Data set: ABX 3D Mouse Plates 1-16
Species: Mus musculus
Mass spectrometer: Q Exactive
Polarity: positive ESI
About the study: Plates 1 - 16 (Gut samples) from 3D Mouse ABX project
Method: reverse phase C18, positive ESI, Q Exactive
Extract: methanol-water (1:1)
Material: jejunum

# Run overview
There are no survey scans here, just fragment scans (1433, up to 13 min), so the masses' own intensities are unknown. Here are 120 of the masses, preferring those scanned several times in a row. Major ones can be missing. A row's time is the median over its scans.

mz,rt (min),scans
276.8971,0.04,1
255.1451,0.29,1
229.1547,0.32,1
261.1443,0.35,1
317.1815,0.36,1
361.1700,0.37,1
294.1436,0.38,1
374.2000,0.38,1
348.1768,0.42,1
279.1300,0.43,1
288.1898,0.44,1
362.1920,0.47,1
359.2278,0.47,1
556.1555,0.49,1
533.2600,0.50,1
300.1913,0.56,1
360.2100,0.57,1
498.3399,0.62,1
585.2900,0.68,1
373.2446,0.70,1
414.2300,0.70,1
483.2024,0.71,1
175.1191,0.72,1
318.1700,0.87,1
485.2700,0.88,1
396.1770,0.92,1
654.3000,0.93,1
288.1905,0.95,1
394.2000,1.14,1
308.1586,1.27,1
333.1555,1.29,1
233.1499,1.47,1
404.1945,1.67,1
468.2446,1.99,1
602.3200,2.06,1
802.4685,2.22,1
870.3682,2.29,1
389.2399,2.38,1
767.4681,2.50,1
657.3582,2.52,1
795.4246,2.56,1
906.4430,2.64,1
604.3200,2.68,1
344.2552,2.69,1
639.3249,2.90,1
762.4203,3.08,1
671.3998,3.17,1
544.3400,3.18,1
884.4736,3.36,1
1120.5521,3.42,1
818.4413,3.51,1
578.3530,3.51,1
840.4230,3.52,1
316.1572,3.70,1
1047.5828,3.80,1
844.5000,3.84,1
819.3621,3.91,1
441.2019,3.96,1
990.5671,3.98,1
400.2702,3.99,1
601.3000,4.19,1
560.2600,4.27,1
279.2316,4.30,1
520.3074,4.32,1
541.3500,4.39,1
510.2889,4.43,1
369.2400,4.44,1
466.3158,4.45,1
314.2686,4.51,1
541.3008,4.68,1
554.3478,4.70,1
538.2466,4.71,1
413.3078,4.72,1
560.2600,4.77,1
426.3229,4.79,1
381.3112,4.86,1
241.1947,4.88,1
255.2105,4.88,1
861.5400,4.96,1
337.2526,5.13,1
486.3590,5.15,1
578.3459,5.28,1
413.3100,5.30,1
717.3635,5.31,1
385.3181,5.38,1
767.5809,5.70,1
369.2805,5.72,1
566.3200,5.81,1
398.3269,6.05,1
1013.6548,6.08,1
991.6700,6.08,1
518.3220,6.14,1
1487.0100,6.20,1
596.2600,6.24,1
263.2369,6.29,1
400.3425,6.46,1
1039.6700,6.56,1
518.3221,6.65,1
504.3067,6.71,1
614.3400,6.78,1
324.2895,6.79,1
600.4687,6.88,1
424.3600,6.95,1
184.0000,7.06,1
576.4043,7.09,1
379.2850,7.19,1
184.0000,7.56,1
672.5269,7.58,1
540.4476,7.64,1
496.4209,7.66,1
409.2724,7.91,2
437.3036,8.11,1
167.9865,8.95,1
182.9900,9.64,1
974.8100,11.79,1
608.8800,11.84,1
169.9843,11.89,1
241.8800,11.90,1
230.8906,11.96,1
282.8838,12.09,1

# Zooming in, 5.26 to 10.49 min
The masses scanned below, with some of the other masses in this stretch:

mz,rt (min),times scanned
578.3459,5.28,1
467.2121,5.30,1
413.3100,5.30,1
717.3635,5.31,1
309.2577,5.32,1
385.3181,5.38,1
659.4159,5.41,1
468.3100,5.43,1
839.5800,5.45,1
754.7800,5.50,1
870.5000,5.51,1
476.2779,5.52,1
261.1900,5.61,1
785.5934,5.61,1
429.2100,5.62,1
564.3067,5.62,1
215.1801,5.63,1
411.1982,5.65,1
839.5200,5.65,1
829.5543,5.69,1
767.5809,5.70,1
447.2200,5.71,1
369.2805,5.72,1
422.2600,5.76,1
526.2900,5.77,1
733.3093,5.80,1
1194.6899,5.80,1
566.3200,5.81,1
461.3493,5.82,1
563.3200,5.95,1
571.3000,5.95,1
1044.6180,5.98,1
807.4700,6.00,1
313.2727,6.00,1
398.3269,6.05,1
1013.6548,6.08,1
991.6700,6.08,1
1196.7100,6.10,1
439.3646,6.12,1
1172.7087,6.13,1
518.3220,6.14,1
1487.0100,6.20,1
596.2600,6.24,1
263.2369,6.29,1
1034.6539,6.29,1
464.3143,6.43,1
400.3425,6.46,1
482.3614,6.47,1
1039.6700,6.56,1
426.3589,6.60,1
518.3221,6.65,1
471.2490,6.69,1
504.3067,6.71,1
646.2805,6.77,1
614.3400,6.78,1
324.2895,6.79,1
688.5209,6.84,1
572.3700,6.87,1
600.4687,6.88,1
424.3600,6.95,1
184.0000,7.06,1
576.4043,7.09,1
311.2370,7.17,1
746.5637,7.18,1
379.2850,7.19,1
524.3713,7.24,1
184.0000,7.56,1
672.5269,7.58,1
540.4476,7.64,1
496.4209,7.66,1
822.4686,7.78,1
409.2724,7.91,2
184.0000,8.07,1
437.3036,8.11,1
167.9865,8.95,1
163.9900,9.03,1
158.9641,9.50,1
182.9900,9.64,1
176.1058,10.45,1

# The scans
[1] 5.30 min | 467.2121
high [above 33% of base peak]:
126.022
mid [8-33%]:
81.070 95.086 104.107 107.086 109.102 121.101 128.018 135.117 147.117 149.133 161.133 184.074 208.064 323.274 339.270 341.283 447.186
Fragments with one fitting formula: 161.133 C12H17+, 149.133 C11H17+, 147.117 C11H15+, 135.117 C10H15+, 121.101 C9H13+, 109.102 C8H13+, 107.086 C8H11+, 104.107 C5H14NO+, 95.086 C7H11+, 81.070 C6H9+.

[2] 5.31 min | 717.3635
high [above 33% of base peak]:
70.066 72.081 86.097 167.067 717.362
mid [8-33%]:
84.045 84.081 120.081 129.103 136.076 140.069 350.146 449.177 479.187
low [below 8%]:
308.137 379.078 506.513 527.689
Fragments with one fitting formula: 136.076 C8H10NO+, 120.081 C8H10N+, 86.097 C5H12N+, 84.081 C5H10N+, 84.045 C4H6NO+, 72.081 C4H10N+, 70.066 C4H8N+. Commonly read as 136.076 (tyrosine immonium), 120.081 (phenylalanine immonium), 86.097 (leucine or isoleucine immonium), though other structures fit.

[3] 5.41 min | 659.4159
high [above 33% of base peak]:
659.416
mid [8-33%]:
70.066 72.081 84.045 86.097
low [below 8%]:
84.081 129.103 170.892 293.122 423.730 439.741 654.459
Fragments with one fitting formula: 86.097 C5H12N+, 84.081 C5H10N+, 84.045 C4H6NO+, 72.081 C4H10N+, 70.066 C4H8N+. Commonly read as 86.097 (leucine or isoleucine immonium), 84.081 (lysine or pipecolate immonium), 84.045 (glutamate or glutamine fragment), though other structures fit.

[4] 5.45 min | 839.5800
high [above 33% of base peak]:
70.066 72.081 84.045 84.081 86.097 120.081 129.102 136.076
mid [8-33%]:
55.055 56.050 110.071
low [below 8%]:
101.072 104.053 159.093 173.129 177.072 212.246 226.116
Fragments with one fitting formula: 173.129 C8H17N2O2+, 136.076 C8H10NO+, 120.081 C8H10N+, 110.071 C5H8N3+, 101.072 C4H9N2O+, 86.097 C5H12N+, 84.081 C5H10N+, 84.045 C4H6NO+, 72.081 C4H10N+, 70.066 C4H8N+, 56.050 C3H6N+, 55.055 C4H7+. Commonly read as 136.076 (tyrosine immonium), 120.081 (phenylalanine immonium), 110.071 (histidine immonium), though other structures fit.

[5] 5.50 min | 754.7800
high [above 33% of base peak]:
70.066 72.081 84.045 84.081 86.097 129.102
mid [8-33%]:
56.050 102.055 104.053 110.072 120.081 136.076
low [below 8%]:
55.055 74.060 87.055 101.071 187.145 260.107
Candidate ion formulas, none certain: C52H100NO+ 0.67. Fragments with one fitting formula: 136.076 C8H10NO+, 120.081 C8H10N+, 86.097 C5H12N+, 84.081 C5H10N+, 84.045 C4H6NO+, 74.060 C3H8NO+, 72.081 C4H10N+, 70.066 C4H8N+, 56.050 C3H6N+. Commonly read as 120.081 (phenylalanine immonium), 86.097 (leucine or isoleucine immonium), 84.081 (lysine or pipecolate immonium), though other structures fit.

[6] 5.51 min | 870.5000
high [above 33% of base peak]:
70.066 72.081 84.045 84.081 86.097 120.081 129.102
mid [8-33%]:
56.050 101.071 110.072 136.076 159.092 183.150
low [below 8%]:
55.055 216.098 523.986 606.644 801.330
Fragments with one fitting formula: 159.092 C10H11N2+, 136.076 C8H10NO+, 120.081 C8H10N+, 101.071 C4H9N2O+, 86.097 C5H12N+, 84.081 C5H10N+, 84.045 C4H6NO+, 72.081 C4H10N+, 70.066 C4H8N+, 56.050 C3H6N+, 55.055 C4H7+. Commonly read as 136.076 (tyrosine immonium), 120.081 (phenylalanine immonium), 86.097 (leucine or isoleucine immonium), though other structures fit.

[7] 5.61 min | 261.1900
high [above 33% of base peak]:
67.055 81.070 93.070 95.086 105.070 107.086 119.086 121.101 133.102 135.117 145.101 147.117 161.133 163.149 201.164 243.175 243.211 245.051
No annotation.

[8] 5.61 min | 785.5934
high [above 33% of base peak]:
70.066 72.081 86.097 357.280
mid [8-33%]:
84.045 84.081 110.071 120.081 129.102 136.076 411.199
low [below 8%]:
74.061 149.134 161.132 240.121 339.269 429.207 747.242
Fragments with one fitting formula: 161.132 C12H17+, 136.076 C8H10NO+, 120.081 C8H10N+, 110.071 C5H8N3+, 86.097 C5H12N+, 84.081 C5H10N+, 84.045 C4H6NO+, 74.061 C3H8NO+, 72.081 C4H10N+, 70.066 C4H8N+. Commonly read as 136.076 (tyrosine immonium), 120.081 (phenylalanine immonium), 110.071 (histidine immonium), though other structures fit.

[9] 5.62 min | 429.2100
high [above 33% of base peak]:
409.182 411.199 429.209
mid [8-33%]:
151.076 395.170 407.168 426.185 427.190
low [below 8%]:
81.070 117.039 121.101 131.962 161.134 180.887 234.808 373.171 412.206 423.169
Neutral losses: H2O to 411.199. Fragments with one fitting formula: 121.101 C9H13+, 81.070 C6H9+.

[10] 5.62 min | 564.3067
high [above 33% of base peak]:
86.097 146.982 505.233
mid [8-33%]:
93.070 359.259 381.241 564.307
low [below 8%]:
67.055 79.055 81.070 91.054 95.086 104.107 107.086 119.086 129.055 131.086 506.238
Probably LPC 20:5, C28H48NO7P, as [M+Na]+.
Assigned peaks: 564.307 C28H48NNaO7P+ precursor; 505.233 C25H39NaO7P+ (loss of C3H9N); 359.259 C23H35O3+; 146.982 C2H5NaO4P+; 131.086 C10H11+; 129.055 C6H9O3+; 119.086 C9H11+; 107.086 C8H11+; 104.107 C5H14NO+; 95.086 C7H11+; 93.070 C7H9+; 91.054 C7H7+; 86.097 C5H12N+; 81.070 C6H9+; 79.055 C6H7+; 67.055 C5H7+

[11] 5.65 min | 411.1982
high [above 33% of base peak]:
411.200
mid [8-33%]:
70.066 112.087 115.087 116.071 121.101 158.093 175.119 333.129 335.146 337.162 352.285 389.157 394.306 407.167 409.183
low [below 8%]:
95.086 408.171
Fragments with one fitting formula: 158.093 C6H12N3O2+, 121.101 C9H13+, 116.071 C5H10NO2+, 115.087 C5H11N2O+, 112.087 C5H10N3+, 95.086 C7H11+, 70.066 C4H8N+. Commonly read as 70.066 (proline immonium), though other structures fit.

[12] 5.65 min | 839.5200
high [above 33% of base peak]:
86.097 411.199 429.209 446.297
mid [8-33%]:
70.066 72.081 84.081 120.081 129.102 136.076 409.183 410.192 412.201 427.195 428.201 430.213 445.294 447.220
Fragments with one fitting formula: 136.076 C8H10NO+, 120.081 C8H10N+, 86.097 C5H12N+, 84.081 C5H10N+, 72.081 C4H10N+, 70.066 C4H8N+. Commonly read as 120.081 (phenylalanine immonium), 86.097 (leucine or isoleucine immonium), 70.066 (proline immonium), though other structures fit.

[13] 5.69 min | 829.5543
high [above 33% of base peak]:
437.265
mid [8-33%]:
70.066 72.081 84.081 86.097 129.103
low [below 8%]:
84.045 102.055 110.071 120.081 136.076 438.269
Fragments with one fitting formula: 120.081 C8H10N+, 110.071 C5H8N3+, 86.097 C5H12N+, 84.081 C5H10N+, 84.045 C4H6NO+, 72.081 C4H10N+, 70.066 C4H8N+. Commonly read as 86.097 (leucine or isoleucine immonium), 70.066 (proline immonium), though other structures fit.

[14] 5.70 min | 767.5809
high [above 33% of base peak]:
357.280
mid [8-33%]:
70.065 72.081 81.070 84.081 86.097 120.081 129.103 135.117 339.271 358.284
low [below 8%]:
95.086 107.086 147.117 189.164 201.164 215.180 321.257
Fragments with one fitting formula: 135.117 C10H15+, 120.081 C8H10N+, 86.097 C5H12N+, 84.081 C5H10N+, 81.070 C6H9+, 72.081 C4H10N+, 70.065 C4H8N+. Commonly read as 86.097 (leucine or isoleucine immonium), though other structures fit.

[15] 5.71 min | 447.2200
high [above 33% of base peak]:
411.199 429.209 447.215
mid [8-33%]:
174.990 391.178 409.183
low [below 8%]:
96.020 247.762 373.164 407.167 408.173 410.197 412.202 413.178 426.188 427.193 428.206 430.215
Best ion formula, uncertain: C26H28FN4O2+. This scan alone may not settle the call.
Assigned peaks: 447.215 C26H28FN4O2+ precursor; 429.209 C26H26FN4O+ (loss of H2O); 413.178 C25H22FN4O+; 411.199 C26H24FN4+ (loss of 2 H2O)

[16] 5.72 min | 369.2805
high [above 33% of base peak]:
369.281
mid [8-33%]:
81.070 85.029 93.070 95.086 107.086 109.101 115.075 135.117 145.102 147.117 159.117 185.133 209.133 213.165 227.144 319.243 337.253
Likely formula C25H40O4 ([M+H-2H2O]+, ion C25H37O2+).
Assigned peaks: 369.281 C25H37O2+ precursor; 337.253 C24H33O+ (loss of CH4O); 319.243 C24H31+; 227.144 C16H19O+ (loss of C9H18O); 213.165 C16H21+ (loss of C9H16O2); 209.133 C16H17+ (loss of C9H20O2); 185.133 C14H17+ (loss of C11H20O2); 159.117 C12H15+; 147.117 C11H15+; 145.102 C11H13+; 135.117 C10H15+; 115.075 C6H11O2+; 109.101 C8H13+; 107.086 C8H11+; 95.086 C7H11+; 93.070 C7H9+; 85.029 C4H5O2+; 81.070 C6H9+

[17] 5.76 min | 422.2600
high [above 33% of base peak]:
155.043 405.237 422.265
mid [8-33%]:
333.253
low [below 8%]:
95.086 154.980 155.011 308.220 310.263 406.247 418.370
Tentatively CCCCCCCCCCCCCC(=O)NCC(=O)NC(CC(N)=O)C(=O)O or a related isomer (C20H37N3O5, [M+Na]+). Likely class: Carboxylic acids and derivatives.
Assigned peaks: 422.265 C20H37N3NaO5+ precursor; 405.237 C20H34N2NaO5+ (loss of NH3); 308.220 C16H31NNaO3+ (loss of C4H6N2O2); 155.043 C4H8N2NaO3+; 95.086 C7H11+
Ranked candidates for C20H37N3O5 [M+Na]+: CCCCCCCCCCCCCC(=O)NCC(=O)NC(CC(N)=O)C(=O)O 0.21; other 0.79

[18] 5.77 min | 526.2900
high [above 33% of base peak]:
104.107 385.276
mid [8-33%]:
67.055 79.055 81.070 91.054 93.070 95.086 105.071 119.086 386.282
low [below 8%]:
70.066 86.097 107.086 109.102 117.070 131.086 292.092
Probably LPE 22:6, C27H44NO7P, as [M+H]+.
Assigned peaks: 385.276 C25H37O3+ (loss of C2H8NO4P); 131.086 C10H11+; 119.086 C9H11+; 117.070 C9H9+; 109.102 C8H13+; 107.086 C8H11+; 105.071 C8H9+; 104.107 C5H14NO+; 95.086 C7H11+; 93.070 C7H9+; 91.054 C7H7+; 86.097 C5H12N+; 81.070 C6H9+; 79.055 C6H7+; 70.066 C4H8N+; 67.055 C5H7+

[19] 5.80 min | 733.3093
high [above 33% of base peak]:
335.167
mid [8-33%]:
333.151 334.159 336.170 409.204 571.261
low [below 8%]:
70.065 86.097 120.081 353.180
Candidate ion formulas, none certain: C39H49N4O6S2+ 0.34. Neutral losses: C12H20O10 to 409.204.

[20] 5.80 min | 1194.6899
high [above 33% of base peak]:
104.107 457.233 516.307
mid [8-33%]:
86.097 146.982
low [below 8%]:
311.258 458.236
Fragments with one fitting formula: 104.107 C5H14NO+, 86.097 C5H12N+. Commonly read as 104.107 (choline), 86.097 (leucine or isoleucine immonium), though other structures fit.

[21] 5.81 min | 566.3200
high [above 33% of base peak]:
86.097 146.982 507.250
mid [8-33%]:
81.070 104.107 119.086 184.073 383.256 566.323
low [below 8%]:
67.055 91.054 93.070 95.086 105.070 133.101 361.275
Likely formula C28H50NO7P ([M+Na]+, ion C28H50NNaO7P+). Likely class: Glycerophospholipids.
Assigned peaks: 566.323 C28H50NNaO7P+ precursor; 507.250 C25H41NaO7P+ (loss of C3H9N); 361.275 C23H37O3+; 146.982 C2H5NaO4P+; 133.101 C10H13+; 119.086 C9H11+; 104.107 C5H14NO+; 95.086 C7H11+; 93.070 C7H9+; 91.054 C7H7+; 86.097 C5H12N+; 81.070 C6H9+; 67.055 C5H7+

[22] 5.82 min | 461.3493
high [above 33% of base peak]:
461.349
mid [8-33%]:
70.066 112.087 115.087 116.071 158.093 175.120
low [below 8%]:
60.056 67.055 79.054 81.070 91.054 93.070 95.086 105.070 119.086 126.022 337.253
Probably FA 20:4 amide of arginine, C26H44N4O3, as [M+H]+.
Assigned peaks: 461.349 C26H45N4O3+ precursor; 337.253 C24H33O+; 175.120 C6H15N4O2+; 158.093 C6H12N3O2+; 119.086 C9H11+; 116.071 C5H10NO2+; 115.087 C5H11N2O+; 112.087 C5H10N3+; 105.070 C8H9+; 95.086 C7H11+; 93.070 C7H9+; 91.054 C7H7+; 81.070 C6H9+; 79.054 C6H7+; 70.066 C4H8N+; 67.055 C5H7+

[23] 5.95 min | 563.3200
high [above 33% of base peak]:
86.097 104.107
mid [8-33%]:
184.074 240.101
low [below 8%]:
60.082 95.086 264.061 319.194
Fragments with one fitting formula: 104.107 C5H14NO+, 86.097 C5H12N+. Commonly read as 104.107 (choline), though other structures fit.

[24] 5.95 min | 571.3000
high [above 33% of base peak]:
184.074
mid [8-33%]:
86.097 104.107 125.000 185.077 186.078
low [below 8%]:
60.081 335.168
Best ion formula, uncertain: C24H48N2O11P+.
Assigned peaks: 184.074 C5H15NO4P+; 125.000 C2H6O4P+; 104.107 C5H14NO+; 86.097 C5H12N+

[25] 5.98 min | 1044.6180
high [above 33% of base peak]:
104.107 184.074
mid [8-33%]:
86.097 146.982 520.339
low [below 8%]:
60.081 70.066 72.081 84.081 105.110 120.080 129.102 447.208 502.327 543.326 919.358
Fragments with one fitting formula: 104.107 C5H14NO+, 86.097 C5H12N+, 84.081 C5H10N+, 70.066 C4H8N+. Commonly read as 104.107 (choline), though other structures fit.

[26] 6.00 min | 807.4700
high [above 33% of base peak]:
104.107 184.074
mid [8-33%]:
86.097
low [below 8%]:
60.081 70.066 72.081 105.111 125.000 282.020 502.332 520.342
Fragments with one fitting formula: 104.107 C5H14NO+, 86.097 C5H12N+, 70.066 C4H8N+, 60.081 C3H10N+. Commonly read as 104.107 (choline), though other structures fit.

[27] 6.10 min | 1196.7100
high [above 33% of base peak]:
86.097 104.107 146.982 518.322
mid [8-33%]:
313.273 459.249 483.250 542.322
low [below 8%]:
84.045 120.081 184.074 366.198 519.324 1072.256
Fragments with one fitting formula: 104.107 C5H14NO+, 86.097 C5H12N+. Commonly read as 104.107 (choline), though other structures fit.

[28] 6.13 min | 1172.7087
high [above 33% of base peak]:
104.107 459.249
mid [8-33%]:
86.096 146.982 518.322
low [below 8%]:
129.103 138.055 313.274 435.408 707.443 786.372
Fragments with one fitting formula: 104.107 C5H14NO+, 86.096 C5H12N+. Commonly read as 104.107 (choline), 86.096 (leucine or isoleucine immonium), though other structures fit.

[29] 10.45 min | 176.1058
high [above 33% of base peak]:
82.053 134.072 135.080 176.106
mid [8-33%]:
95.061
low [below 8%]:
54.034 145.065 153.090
Fragments with one fitting formula: 134.072 C7H8N3+, 54.034 C3H4N+.

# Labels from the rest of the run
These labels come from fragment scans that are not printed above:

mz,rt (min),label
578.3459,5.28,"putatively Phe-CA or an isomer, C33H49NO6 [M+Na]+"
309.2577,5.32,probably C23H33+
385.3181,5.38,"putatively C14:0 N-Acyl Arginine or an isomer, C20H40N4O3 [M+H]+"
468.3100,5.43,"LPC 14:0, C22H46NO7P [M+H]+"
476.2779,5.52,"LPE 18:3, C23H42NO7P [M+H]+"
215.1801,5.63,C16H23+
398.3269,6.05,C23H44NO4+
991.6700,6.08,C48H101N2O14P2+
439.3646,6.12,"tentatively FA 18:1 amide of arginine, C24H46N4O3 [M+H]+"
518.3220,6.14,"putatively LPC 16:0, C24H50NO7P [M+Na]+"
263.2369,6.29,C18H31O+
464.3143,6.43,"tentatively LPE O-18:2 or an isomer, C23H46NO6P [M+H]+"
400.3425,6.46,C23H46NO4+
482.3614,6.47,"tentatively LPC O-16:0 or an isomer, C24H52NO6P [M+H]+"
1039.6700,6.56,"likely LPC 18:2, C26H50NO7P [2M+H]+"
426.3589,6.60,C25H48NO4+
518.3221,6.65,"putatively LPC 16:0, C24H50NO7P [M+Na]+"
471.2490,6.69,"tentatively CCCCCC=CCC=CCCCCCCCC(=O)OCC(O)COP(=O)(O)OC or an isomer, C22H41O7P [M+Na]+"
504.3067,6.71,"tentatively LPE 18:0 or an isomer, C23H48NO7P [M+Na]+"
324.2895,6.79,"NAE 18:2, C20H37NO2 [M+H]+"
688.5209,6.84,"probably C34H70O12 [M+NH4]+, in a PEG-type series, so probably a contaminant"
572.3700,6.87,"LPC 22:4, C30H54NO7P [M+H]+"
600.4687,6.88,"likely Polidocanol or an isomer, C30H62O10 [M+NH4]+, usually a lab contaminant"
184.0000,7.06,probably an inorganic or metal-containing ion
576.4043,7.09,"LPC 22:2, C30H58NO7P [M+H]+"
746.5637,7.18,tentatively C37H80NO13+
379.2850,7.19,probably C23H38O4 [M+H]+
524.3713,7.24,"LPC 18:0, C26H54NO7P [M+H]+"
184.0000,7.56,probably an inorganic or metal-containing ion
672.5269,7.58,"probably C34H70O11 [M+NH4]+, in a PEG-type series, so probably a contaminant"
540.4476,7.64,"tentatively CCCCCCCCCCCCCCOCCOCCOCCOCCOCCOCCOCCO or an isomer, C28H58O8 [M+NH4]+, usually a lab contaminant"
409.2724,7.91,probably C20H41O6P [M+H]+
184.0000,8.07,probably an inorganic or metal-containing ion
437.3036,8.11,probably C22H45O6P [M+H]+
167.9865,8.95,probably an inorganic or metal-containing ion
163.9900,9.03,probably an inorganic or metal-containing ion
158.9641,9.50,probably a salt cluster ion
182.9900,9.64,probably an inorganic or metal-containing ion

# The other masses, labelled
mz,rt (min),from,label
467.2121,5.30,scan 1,unknown
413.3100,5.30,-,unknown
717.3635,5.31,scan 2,unknown
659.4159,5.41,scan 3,unknown
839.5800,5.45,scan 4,unknown
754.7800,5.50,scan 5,unknown
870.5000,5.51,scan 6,unknown
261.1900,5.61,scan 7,unknown
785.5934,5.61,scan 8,unknown
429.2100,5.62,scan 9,unknown
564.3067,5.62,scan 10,"likely LPC 20:5, C28H48NO7P [M+Na]+"
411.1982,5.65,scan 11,unknown
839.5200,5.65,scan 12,unknown
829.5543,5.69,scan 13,unknown
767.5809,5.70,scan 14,unknown
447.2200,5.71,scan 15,tentatively C26H28FN4O2+
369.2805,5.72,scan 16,probably C25H40O4 [M+H-2H2O]+
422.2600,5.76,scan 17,"tentatively CCCCCCCCCCCCCC(=O)NCC(=O)NC(CC(N)=O)C(=O)O or an isomer, C20H37N3O5 [M+Na]+"
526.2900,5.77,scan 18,"likely LPE 22:6, C27H44NO7P [M+H]+"
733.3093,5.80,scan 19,unknown
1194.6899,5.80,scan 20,unknown
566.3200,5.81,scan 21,probably C28H50NO7P [M+Na]+
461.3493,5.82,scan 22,"likely FA 20:4 amide of arginine, C26H44N4O3 [M+H]+"
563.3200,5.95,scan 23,unknown
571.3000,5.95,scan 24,tentatively C24H48N2O11P+
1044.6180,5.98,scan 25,unknown
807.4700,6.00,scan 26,unknown
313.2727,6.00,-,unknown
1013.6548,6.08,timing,probably [2M+Na]+ of the molecule that gives 518.3220 (putatively LPC 16:0)
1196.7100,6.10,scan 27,unknown
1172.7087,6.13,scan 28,unknown
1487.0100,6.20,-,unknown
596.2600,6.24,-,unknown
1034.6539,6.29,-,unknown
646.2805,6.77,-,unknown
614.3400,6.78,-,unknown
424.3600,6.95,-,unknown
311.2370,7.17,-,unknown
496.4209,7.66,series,"likely an ethoxylated polymer, in a series 44.026 Da apart in neutral mass"
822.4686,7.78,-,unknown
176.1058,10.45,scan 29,unknown

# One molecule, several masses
- At 6.14 min, 2 masses probably come from one molecule, putatively LPC 16:0 (C24H50NO7P): 518.3220 [M+Na]+ and 1013.6548 [2M+Na]+.